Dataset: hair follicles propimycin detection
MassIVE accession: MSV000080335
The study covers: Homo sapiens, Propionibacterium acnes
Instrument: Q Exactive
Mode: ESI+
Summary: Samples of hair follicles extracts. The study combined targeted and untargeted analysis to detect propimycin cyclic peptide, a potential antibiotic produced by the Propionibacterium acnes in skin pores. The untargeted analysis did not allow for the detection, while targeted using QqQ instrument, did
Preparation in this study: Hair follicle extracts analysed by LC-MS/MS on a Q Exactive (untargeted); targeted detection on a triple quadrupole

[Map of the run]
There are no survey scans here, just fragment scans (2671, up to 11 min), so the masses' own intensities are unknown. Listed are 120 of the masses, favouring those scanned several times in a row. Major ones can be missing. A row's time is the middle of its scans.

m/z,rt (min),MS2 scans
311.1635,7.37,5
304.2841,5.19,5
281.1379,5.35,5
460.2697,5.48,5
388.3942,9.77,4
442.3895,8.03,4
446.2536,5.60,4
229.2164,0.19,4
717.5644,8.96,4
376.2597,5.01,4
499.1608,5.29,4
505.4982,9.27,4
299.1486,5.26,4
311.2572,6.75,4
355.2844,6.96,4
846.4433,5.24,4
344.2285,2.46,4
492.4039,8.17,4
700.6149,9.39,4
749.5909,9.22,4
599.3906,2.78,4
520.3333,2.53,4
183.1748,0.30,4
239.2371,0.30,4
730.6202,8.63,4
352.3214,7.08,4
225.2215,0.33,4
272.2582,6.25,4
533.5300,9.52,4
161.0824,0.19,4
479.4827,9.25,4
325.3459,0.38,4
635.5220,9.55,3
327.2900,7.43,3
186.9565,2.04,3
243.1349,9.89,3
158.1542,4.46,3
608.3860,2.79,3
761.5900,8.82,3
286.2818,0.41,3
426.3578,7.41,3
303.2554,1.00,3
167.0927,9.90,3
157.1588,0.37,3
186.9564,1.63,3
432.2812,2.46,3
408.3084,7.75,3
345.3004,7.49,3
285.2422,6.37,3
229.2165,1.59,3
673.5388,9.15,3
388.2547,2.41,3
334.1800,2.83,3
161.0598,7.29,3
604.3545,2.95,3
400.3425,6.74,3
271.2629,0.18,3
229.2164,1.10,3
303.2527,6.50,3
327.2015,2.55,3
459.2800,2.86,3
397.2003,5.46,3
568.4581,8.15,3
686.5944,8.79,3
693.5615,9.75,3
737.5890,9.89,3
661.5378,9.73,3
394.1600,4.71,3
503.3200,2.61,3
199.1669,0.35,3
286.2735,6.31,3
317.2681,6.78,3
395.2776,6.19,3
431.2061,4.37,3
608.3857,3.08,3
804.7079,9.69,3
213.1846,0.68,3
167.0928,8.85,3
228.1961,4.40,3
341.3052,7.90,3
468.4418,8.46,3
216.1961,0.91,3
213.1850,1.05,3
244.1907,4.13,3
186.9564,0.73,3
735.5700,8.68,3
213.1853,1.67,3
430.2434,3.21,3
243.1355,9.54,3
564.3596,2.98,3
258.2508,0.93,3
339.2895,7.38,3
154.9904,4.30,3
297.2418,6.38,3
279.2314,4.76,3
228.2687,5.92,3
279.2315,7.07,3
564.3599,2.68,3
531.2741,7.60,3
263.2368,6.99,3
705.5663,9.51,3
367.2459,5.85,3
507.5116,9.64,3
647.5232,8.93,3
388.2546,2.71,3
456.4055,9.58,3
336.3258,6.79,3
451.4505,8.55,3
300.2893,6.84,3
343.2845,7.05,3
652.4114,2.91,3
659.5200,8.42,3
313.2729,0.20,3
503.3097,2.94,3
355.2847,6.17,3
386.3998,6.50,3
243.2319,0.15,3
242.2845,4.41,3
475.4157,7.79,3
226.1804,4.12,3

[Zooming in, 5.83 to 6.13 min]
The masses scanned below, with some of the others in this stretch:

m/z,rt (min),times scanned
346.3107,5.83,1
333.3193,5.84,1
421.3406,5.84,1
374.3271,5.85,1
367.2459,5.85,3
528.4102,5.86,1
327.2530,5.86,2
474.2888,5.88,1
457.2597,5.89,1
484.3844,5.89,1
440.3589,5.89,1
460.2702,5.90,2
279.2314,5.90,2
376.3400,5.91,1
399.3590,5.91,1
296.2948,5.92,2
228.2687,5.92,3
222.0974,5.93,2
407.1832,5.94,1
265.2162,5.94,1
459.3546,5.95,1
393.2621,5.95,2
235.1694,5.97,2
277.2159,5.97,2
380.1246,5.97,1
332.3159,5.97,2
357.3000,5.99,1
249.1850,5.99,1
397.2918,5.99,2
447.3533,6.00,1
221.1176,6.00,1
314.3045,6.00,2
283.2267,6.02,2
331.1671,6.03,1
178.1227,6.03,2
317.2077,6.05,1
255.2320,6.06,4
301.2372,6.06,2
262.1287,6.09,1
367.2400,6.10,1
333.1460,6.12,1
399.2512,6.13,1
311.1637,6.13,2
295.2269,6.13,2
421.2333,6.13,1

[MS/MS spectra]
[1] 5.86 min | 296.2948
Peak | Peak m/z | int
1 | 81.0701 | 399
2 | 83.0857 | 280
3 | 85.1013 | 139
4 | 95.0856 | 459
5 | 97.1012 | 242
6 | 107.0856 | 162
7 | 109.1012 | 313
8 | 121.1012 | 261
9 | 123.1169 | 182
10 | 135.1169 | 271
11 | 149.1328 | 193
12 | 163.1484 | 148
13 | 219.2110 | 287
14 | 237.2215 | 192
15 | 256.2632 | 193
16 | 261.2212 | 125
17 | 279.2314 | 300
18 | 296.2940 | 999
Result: Tentative composition C19H38NO+. This scan alone may not settle the call. (p = 0.71).
Peaks: 81.0701 C6H9+ | 83.0857 C6H11+ | 85.1013 C6H13+ | 95.0856 C7H11+ | 97.1012 C7H13+ | 107.0856 C8H11+ | 109.1012 C8H13+ | 149.1328 C11H17+ | 219.2110 C16H27+ | 237.2215 C16H29O+ (C3H9N lost) | 256.2632 C16H34NO+ (C3H4 lost) | 296.2940 C19H38NO+ (precursor)

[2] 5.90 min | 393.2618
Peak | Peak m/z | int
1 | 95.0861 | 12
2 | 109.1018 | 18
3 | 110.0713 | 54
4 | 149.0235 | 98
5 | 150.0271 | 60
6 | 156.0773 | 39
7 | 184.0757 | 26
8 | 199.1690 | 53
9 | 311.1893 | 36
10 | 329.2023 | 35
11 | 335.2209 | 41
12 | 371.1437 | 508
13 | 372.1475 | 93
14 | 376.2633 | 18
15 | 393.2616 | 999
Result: Tentative composition C21H38NaO5+. This ion alone may not settle the call.

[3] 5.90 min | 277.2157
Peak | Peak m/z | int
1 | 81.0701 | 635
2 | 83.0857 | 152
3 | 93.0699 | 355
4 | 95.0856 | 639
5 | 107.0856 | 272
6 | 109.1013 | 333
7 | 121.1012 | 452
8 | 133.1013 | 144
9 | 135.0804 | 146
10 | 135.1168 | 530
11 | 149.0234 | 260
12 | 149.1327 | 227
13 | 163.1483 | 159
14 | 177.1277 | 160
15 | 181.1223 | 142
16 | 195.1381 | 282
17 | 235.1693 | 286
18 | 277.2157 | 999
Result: Tentative composition C16H30NaO2+. This ion alone may not settle the call. (p = 0.79).
Peaks: 81.0701 C6H9+ | 83.0857 C6H11+ | 93.0699 C7H9+ | 95.0856 C7H11+ | 107.0856 C8H11+ | 109.1013 C8H13+ | 133.1013 C10H13+ | 149.1327 C11H17+ | 163.1483 C12H19+ | 277.2157 C16H30NaO2+ (precursor)

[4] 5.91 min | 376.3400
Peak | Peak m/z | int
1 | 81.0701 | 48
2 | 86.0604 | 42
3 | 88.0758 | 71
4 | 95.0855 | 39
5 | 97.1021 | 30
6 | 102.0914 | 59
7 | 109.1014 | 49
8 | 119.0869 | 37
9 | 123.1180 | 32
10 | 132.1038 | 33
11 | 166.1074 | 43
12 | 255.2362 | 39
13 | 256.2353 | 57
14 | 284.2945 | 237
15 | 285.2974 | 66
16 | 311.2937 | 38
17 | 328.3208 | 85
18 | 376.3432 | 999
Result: Tentative composition C21H46NO4+. This scan alone may not settle the call. (p = 0.70).
Peaks: 81.0701 C6H9+ | 86.0604 C4H8NO+ | 88.0758 C4H10NO+ | 95.0855 C7H11+ | 97.1021 C7H13+ | 102.0914 C5H12NO+ | 109.1014 C8H13+ | 166.1074 C6H16NO4+ | 284.2945 C18H38NO+ (C3H8O3 lost) | 311.2937 C20H39O2+ | 328.3208 C20H42NO2+ (CH4O2 lost) | 376.3432 C21H46NO4+ (precursor)

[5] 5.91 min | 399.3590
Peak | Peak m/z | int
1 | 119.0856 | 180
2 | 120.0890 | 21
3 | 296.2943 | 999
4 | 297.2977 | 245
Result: [M+H]+ of C23H46N2O3; probably pendecamaine, CCCCCCCCCCCCCCCC(=O)NCCC[N+](C)(C)CC(=O)[O-] or a near isomer. (p = 0.79).
Peaks: 119.0856 C9H11+ | 296.2943 C19H38NO+

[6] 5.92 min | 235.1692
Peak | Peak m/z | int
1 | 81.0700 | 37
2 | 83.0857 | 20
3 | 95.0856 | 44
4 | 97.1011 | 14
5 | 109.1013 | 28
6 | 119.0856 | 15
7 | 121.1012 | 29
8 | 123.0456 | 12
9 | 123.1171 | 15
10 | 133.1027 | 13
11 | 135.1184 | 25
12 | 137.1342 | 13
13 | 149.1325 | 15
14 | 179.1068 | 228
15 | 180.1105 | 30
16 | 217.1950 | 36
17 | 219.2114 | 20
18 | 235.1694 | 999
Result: Ion C15H23O2+, likely [M+H]+ of C15H22O2; structure open. (p = 0.92).
Possible structures for C15H22O2 [M+H]+ (probability): 3,5-Ditert-butyl-4-hydroxybenzaldehyde, CC(C)(C)c1cc(C=O)cc(C(C)(C)C)c1O: 39% | 3,5-Di-tert-butylsalicylaldehyde, CC(C)(C)c1cc(C=O)c(O)c(C(C)(C)C)c1: 7% | something else: 54%
Peaks: 81.0700 C6H9+ | 83.0857 C6H11+ | 95.0856 C7H11+ | 97.1011 C7H13+ | 109.1013 C8H13+ | 119.0856 C9H11+ | 149.1325 C11H17+ (C4H6O2 lost) | 179.1068 C11H15O2+ (C4H8 lost) | 235.1694 C15H23O2+ (precursor)

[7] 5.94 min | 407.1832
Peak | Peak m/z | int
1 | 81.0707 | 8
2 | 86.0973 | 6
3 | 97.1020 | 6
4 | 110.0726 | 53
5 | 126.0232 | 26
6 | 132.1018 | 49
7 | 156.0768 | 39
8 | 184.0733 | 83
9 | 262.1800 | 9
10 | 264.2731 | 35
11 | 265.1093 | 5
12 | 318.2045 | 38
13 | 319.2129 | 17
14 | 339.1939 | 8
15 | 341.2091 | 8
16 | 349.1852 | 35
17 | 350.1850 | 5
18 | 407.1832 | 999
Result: Fragments with one fitting formula: 97.1020 C7H13+, 86.0973 C5H12N+, 81.0707 C6H9+. No formula scored well. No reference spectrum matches.

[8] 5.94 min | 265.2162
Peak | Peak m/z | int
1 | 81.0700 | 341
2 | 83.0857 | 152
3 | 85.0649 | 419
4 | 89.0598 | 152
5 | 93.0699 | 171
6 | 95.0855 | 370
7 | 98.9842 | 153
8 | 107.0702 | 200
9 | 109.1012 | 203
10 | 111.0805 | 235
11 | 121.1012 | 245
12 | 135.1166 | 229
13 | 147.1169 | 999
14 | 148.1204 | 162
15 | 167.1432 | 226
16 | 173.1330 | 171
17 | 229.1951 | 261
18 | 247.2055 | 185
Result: The ion is C17H29O2+. (p = 0.99).
Peaks: 81.0700 C6H9+ | 83.0857 C6H11+ | 85.0649 C5H9O+ | 93.0699 C7H9+ | 95.0855 C7H11+ | 109.1012 C8H13+ | 111.0805 C7H11O+ | 147.1169 C11H15+ | 167.1432 C11H19O+ (C6H10O lost) | 229.1951 C17H25+ (2 H2O lost) | 247.2055 C17H27O+ (H2O lost)

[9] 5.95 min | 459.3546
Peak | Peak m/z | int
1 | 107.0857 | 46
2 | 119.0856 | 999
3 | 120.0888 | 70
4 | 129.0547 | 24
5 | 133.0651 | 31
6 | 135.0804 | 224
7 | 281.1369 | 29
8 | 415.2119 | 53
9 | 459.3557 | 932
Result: Fragments with one fitting formula: 119.0856 C9H11+. Formula candidates: C23H47N4O5+, score 0.24. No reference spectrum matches.

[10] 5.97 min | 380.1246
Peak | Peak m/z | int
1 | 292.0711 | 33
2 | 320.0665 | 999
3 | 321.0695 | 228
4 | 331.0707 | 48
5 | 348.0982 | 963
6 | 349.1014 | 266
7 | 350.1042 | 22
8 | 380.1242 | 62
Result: Tentatively COCCCn1c(=O)c2c(N)c3c(=O)c4ccccc4c(=O)c3c(N)c2c1=O (C20H17N3O5, [M+H]+). (p = 0.58).
Possible structures for C20H17N3O5 [M+H]+ (probability): COCCCn1c(=O)c2c(N)c3c(=O)c4ccccc4c(=O)c3c(N)c2c1=O: 58% | CCC(OC)n1c(=O)c2c(N)c3c(=O)c4ccccc4c(=O)c3c(N)c2c1=O: 5% | COCCCNc1c2c(=O)[nH]c(=O)c2c(N)c2c(=O)c3ccccc3c(=O)c12: 4% | something else: 33%
Peaks: 320.0665 C17H10N3O4+ (C3H8O lost) | 331.0707 C19H11N2O4+ | 348.0982 C19H14N3O4+ (CH4O lost) | 380.1242 C20H18N3O5+ (precursor)

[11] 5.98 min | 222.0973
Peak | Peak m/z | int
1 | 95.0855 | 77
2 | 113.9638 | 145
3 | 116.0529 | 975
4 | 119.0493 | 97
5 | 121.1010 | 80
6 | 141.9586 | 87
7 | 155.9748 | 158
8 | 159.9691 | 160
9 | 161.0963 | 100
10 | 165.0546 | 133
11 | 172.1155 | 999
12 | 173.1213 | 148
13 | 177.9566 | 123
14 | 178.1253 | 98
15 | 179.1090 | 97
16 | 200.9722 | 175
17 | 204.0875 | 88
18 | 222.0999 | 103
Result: Tentative composition C9H20NOS2+. This spectrum alone may not be enough to confirm it. (p = 0.64).
Possible structures for C9H19NOS2 [M+H]+ (probability): hydroxy N,N-dibutylcarbamodithioate, CCCCN(CCCC)C(=S)SO: 25% | something else: 75%
Peaks: 95.0855 C7H11+ | 116.0529 C5H10NS+ | 172.1155 C9H18NS+ (H2OS lost) | 178.1253 C8H20NOS+ (CS lost) | 204.0875 C9H18NS2+ (H2O lost) | 222.0999 C9H20NOS2+ (precursor)

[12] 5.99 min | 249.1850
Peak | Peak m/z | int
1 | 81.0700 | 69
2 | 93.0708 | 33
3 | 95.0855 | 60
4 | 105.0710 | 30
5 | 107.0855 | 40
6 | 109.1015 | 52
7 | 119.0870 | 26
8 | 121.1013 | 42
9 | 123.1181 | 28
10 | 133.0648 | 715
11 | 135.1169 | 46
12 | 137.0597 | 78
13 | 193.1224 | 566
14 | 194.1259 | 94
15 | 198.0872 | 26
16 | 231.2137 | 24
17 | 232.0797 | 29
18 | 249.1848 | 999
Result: Tentatively 3',5'-Bis(tert-butyl)-4'-hydroxyacetophenone, CC(=O)c1cc(C(C)(C)C)c(O)c(C(C)(C)C)c1 (C16H24O2, [M+H]+). (p = 0.55).
Possible structures for C16H24O2 [M+H]+ (probability): 3',5'-Bis(tert-butyl)-4'-hydroxyacetophenone, CC(=O)c1cc(C(C)(C)C)c(O)c(C(C)(C)C)c1: 55% | 2,5-bis(3-methylbutyl)cyclohexa-2,5-diene-1,4-dione, CC(C)CCC1=CC(=O)C(CCC(C)C)=CC1=O: 5% | 1-(3,5-dibutyl-4-hydroxyphenyl)ethanone, CCCCc1cc(C(C)=O)cc(CCCC)c1O: 3% | something else: 37%
Peaks: 81.0700 C6H9+ | 93.0708 C7H9+ | 95.0855 C7H11+ | 105.0710 C8H9+ | 107.0855 C8H11+ | 109.1015 C8H13+ | 133.0648 C9H9O+ | 137.0597 C8H9O2+ | 193.1224 C12H17O2+ (C4H8 lost) | 249.1848 C16H25O2+ (precursor)

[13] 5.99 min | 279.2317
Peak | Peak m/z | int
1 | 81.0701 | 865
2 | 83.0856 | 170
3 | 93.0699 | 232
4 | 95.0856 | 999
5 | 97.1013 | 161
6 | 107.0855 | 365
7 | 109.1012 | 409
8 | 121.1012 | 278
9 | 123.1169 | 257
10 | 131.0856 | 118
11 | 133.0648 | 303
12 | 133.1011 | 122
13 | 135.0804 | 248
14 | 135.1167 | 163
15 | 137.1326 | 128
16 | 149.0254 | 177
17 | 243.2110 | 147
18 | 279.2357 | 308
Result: The ion is C18H31O2+. (p = 1.00). Likely class: Fatty Acyls.
Peaks: 81.0701 C6H9+ | 83.0856 C6H11+ | 93.0699 C7H9+ | 95.0856 C7H11+ | 97.1013 C7H13+ | 107.0855 C8H11+ | 109.1012 C8H13+ | 131.0856 C10H11+ | 133.0648 C9H9O+ | 133.1011 C10H13+ | 135.0804 C9H11O+ | 137.1326 C10H17+ | 243.2110 C18H27+ (2 H2O lost)

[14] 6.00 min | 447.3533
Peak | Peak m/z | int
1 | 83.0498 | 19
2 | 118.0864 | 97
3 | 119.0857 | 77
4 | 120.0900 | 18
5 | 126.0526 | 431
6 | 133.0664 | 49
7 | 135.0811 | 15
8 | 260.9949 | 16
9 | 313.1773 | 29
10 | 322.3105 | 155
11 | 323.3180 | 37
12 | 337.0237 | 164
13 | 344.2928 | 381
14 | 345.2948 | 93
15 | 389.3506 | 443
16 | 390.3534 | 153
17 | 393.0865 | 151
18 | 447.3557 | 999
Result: Tentatively CCCCCCCCC=CCCCCCCCC(=O)NCCC[N+](C)(C)CC(=O)[O-] or a related isomer (C25H48N2O3, [M+Na]+). (p = 0.50).
Peaks: 83.0498 C5H7O+ | 118.0864 C5H12NO2+ | 119.0857 C9H11+ | 126.0526 C4H9NNaO2+ | 322.3105 C21H40NO+ | 447.3557 C25H48N2NaO3+ (precursor)

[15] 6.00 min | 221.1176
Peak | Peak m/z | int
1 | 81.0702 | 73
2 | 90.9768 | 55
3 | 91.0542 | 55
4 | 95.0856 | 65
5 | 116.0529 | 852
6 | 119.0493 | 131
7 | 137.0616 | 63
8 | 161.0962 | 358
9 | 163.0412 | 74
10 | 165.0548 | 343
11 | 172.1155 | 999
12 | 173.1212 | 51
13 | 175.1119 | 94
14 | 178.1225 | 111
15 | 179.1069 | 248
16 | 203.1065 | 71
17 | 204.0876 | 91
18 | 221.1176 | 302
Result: Tentative composition C13H17O3+. This scan alone may not settle the call. Some main peaks are unassigned, so the spectrum may be mixed.

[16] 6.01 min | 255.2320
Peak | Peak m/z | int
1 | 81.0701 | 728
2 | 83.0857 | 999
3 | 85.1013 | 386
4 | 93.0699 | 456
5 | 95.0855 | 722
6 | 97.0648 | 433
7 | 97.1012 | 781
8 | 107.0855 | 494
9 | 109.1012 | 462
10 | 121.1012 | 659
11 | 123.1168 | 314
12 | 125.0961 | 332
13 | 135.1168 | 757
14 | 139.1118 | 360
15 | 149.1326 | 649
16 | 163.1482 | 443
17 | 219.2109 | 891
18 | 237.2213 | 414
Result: The ion is C16H31O2+. (p = 1.00). Likely class: Fatty Acyls.
Peaks: 81.0701 C6H9+ | 83.0857 C6H11+ | 85.1013 C6H13+ | 93.0699 C7H9+ | 95.0855 C7H11+ | 97.0648 C6H9O+ | 97.1012 C7H13+ | 107.0855 C8H11+ | 109.1012 C8H13+ | 125.0961 C8H13O+ | 139.1118 C9H15O+ | 219.2109 C16H27+ (2 H2O lost) | 237.2213 C16H29O+ (H2O lost)

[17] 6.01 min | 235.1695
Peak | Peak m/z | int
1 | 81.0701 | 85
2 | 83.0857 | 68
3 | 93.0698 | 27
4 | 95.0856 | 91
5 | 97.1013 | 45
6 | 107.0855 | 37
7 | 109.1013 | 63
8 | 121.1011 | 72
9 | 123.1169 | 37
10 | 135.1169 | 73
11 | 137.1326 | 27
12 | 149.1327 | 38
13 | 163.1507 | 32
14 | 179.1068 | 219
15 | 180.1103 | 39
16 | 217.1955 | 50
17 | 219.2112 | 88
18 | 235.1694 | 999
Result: The ion is C15H23O2+. (p = 0.99).
Peaks: 81.0701 C6H9+ | 83.0857 C6H11+ | 93.0698 C7H9+ | 95.0856 C7H11+ | 97.1013 C7H13+ | 107.0855 C8H11+ | 109.1013 C8H13+ | 137.1326 C10H17+ (C5H6O2 lost) | 149.1327 C11H17+ (C4H6O2 lost) | 179.1068 C11H15O2+ (C4H8 lost) | 235.1694 C15H23O2+ (precursor)

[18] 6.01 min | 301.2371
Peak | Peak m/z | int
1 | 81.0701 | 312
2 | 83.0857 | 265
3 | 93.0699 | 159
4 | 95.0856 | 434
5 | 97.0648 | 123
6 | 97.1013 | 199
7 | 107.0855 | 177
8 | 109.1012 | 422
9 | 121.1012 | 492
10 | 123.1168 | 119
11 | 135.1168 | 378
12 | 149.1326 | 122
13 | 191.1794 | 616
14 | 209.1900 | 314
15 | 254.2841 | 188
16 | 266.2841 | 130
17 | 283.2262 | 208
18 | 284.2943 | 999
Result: The ion is C17H33O4+. (p = 0.99).
Peaks: 81.0701 C6H9+ | 83.0857 C6H11+ | 93.0699 C7H9+ | 95.0856 C7H11+ | 97.0648 C6H9O+ | 97.1013 C7H13+ | 107.0855 C8H11+ | 109.1012 C8H13+ | 149.1326 C11H17+ | 191.1794 C14H23+ | 209.1900 C14H25O+ (C3H8O3 lost) | 283.2262 C17H31O3+ (H2O lost)

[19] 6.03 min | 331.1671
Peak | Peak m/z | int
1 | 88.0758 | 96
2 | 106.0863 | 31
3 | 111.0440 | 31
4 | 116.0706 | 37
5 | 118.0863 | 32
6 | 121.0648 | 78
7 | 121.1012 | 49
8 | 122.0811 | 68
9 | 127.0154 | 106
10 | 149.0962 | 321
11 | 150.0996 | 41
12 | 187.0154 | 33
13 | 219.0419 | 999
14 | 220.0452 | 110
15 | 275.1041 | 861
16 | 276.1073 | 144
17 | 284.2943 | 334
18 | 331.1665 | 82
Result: Tentatively (3,5-ditert-butyl-4-hydroxyphenyl) dimethyl phosphate, COP(=O)(OC)Oc1cc(C(C)(C)C)c(O)c(C(C)(C)C)c1 (C16H27O5P, [M+H]+). (p = 0.55). Likely class: Organic phosphoric acids and derivatives.
Possible structures for C16H27O5P [M+H]+ (probability): (3,5-ditert-butyl-4-hydroxyphenyl) dimethyl phosphate, COP(=O)(OC)Oc1cc(C(C)(C)C)c(O)c(C(C)(C)C)c1: 55% | something else: 45%
Peaks: 121.0648 C8H9O+ | 127.0154 C2H8O4P+ | 149.0962 C10H13O+ | 219.0419 C8H12O5P+ | 275.1041 C12H20O5P+ (C4H8 lost) | 331.1665 C16H28O5P+ (precursor)

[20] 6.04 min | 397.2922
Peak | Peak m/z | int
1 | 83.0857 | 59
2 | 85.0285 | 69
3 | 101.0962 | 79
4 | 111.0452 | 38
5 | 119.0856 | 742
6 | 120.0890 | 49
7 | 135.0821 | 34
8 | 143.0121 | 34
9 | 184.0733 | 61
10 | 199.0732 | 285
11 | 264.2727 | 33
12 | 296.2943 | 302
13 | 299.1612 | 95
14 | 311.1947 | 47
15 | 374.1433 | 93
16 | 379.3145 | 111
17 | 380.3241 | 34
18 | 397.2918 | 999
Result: The ion is C21H42NaO5+. This ion alone may not settle the call.

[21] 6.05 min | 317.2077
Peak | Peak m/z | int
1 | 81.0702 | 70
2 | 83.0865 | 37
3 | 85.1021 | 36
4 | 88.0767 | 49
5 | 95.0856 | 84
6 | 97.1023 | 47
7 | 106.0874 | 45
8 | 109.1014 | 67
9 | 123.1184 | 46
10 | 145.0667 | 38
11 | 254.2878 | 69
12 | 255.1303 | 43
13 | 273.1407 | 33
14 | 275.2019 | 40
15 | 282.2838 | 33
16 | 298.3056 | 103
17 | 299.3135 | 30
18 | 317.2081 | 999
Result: The ion is C18H30NaO3+. This ion alone may not settle the call.

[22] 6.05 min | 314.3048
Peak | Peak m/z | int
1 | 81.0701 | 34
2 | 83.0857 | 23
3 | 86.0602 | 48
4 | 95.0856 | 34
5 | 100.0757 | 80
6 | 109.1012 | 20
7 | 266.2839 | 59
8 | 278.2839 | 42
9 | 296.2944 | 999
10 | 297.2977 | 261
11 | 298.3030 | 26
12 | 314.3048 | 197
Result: Ion C19H40NO2+, likely [M+H]+ of C19H39NO2; structure open. (p = 0.94).
Peaks: 86.0602 C4H8NO+ | 100.0757 C5H10NO+ | 266.2839 C18H36N+ (CH4O2 lost) | 278.2839 C19H36N+ (2 H2O lost) | 296.2944 C19H38NO+ (H2O lost) | 314.3048 C19H40NO2+ (precursor)

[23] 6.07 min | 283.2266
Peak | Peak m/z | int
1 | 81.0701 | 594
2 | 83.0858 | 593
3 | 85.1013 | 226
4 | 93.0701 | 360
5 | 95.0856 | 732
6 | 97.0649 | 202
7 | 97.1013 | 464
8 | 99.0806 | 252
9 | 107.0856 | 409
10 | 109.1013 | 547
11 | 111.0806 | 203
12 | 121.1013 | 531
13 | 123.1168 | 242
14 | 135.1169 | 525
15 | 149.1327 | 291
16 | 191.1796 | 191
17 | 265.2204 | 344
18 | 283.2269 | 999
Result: Level 3: related to FA 16:1, with +CO (+27.9949 Da). Likely C17H30O3, observed as [M+H]+. The link is tentative.
Peaks: 81.0701 C6H9+ | 83.0858 C6H11+ | 85.1013 C6H13+ | 93.0701 C7H9+ | 95.0856 C7H11+ | 97.0649 C6H9O+ | 97.1013 C7H13+ | 99.0806 C6H11O+ | 107.0856 C8H11+ | 109.1013 C8H13+ | 111.0806 C7H11O+ | 149.1327 C11H17+ | 283.2269 C17H31O3+ (precursor)

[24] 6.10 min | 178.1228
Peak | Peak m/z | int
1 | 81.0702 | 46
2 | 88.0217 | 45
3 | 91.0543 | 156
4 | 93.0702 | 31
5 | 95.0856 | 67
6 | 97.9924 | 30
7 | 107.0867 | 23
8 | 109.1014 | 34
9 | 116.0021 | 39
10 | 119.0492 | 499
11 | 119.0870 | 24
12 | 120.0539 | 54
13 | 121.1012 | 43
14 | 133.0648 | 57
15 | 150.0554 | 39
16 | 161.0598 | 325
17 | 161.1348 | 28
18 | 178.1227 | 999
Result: The ion is C11H16NO+. (p = 1.00).
Peaks: 81.0702 C6H9+ (C5H7NO lost) | 91.0543 C7H7+ (C4H9NO lost) | 93.0702 C7H9+ (C4H7NO lost) | 95.0856 C7H11+ (C4H5NO lost) | 109.1014 C8H13+ (C3H3NO lost) | 119.0492 C8H7O+ (C3H9N lost) | 133.0648 C9H9O+ (C2H7N lost) | 178.1227 C11H16NO+ (precursor)

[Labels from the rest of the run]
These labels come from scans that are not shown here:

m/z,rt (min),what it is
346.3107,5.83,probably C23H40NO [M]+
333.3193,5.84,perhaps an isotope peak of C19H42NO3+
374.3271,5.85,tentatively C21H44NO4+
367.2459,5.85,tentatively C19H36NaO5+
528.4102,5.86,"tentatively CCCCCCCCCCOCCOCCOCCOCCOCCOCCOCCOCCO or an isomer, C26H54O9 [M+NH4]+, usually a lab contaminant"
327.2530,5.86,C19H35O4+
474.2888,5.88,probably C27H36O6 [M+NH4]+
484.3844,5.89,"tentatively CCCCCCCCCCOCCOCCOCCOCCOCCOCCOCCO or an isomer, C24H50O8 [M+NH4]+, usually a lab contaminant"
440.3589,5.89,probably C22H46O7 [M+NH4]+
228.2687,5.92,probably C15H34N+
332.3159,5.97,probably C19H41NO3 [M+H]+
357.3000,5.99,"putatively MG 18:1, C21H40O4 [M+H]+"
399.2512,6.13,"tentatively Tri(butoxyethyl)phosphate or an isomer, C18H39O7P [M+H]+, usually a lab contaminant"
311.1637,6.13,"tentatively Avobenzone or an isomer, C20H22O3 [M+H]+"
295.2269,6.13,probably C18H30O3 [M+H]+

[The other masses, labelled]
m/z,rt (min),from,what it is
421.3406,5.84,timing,"probably [M+Na]+ of the molecule that gives 399.3590 (likely pendecamaine or an isomer), usually a lab contaminant"
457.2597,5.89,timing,probably [M+H]+ of the molecule that gives 474.2888 (C27H36O6)
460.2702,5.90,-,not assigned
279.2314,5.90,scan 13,C18H31O2+
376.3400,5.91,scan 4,tentatively C21H46NO4+
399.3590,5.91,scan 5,"likely pendecamaine or an isomer, C23H46N2O3 [M+H]+, usually a lab contaminant"
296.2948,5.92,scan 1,tentatively C19H38NO+
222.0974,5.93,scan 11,tentatively C9H20NOS2+
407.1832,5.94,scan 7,not assigned
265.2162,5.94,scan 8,C17H29O2+
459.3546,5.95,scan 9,not assigned
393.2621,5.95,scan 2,tentatively C21H38NaO5+
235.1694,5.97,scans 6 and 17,probably C15H22O2 [M+H]+
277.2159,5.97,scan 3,tentatively C16H30NaO2+
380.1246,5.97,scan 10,"tentatively COCCCn1c(=O)c2c(N)c3c(=O)c4ccccc4c(=O)c3c(N)c2c1=O, C20H17N3O5 [M+H]+"
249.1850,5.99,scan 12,"tentatively 3',5'-Bis(tert-butyl)-4'-hydroxyacetophenone, C16H24O2 [M+H]+, usually a lab contaminant"
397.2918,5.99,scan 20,probably C21H42NaO5+
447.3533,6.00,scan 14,"tentatively CCCCCCCCC=CCCCCCCCC(=O)NCCC[N+](C)(C)CC(=O)[O-] or an isomer, C25H48N2O3 [M+Na]+, usually a lab contaminant"
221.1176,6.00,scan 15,tentatively C13H17O3+ (the spectrum may be mixed)
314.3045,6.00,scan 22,probably C19H39NO2 [M+H]+
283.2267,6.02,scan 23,probably C17H30O3 [M+H]+
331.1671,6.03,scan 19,"tentatively (3,5-ditert-butyl-4-hydroxyphenyl) dimethyl phosphate, C16H27O5P [M+H]+"
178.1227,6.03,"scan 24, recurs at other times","C11H16NO+ (perhaps background, or a peak's tail)"
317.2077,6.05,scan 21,probably C18H30NaO3+
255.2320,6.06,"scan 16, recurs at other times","C16H31O2+ (perhaps background, or a peak's tail)"
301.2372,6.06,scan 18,C17H33O4+
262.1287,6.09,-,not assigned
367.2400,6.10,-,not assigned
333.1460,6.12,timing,probably [M+Na]+ of the molecule that gives 311.1637 (tentatively Avobenzone or an isomer)
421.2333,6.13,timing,"probably [M+Na]+ of the molecule that gives 399.2512 (tentatively Tri(butoxyethyl)phosphate or an isomer), usually a lab contaminant"

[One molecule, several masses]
- At 5.88 min, 2 masses probably come from one molecule, C27H36O6: 474.2888 [M+NH4]+ and 457.2597 [M+H]+.
- At 5.91 min, 2 masses probably come from one molecule, likely pendecamaine or an isomer (C23H46N2O3), usually a lab contaminant: 399.3590 [M+H]+ and 421.3406 [M+Na]+.
- At 6.13 min, 2 masses probably come from one molecule, tentatively Tri(butoxyethyl)phosphate or an isomer (C18H39O7P), usually a lab contaminant: 399.2512 [M+H]+ and 421.2333 [M+Na]+.
- At 6.13 min, 2 masses probably come from one molecule, tentatively Avobenzone or an isomer (C20H22O3): 311.1637 [M+H]+ and 333.1460 [M+Na]+.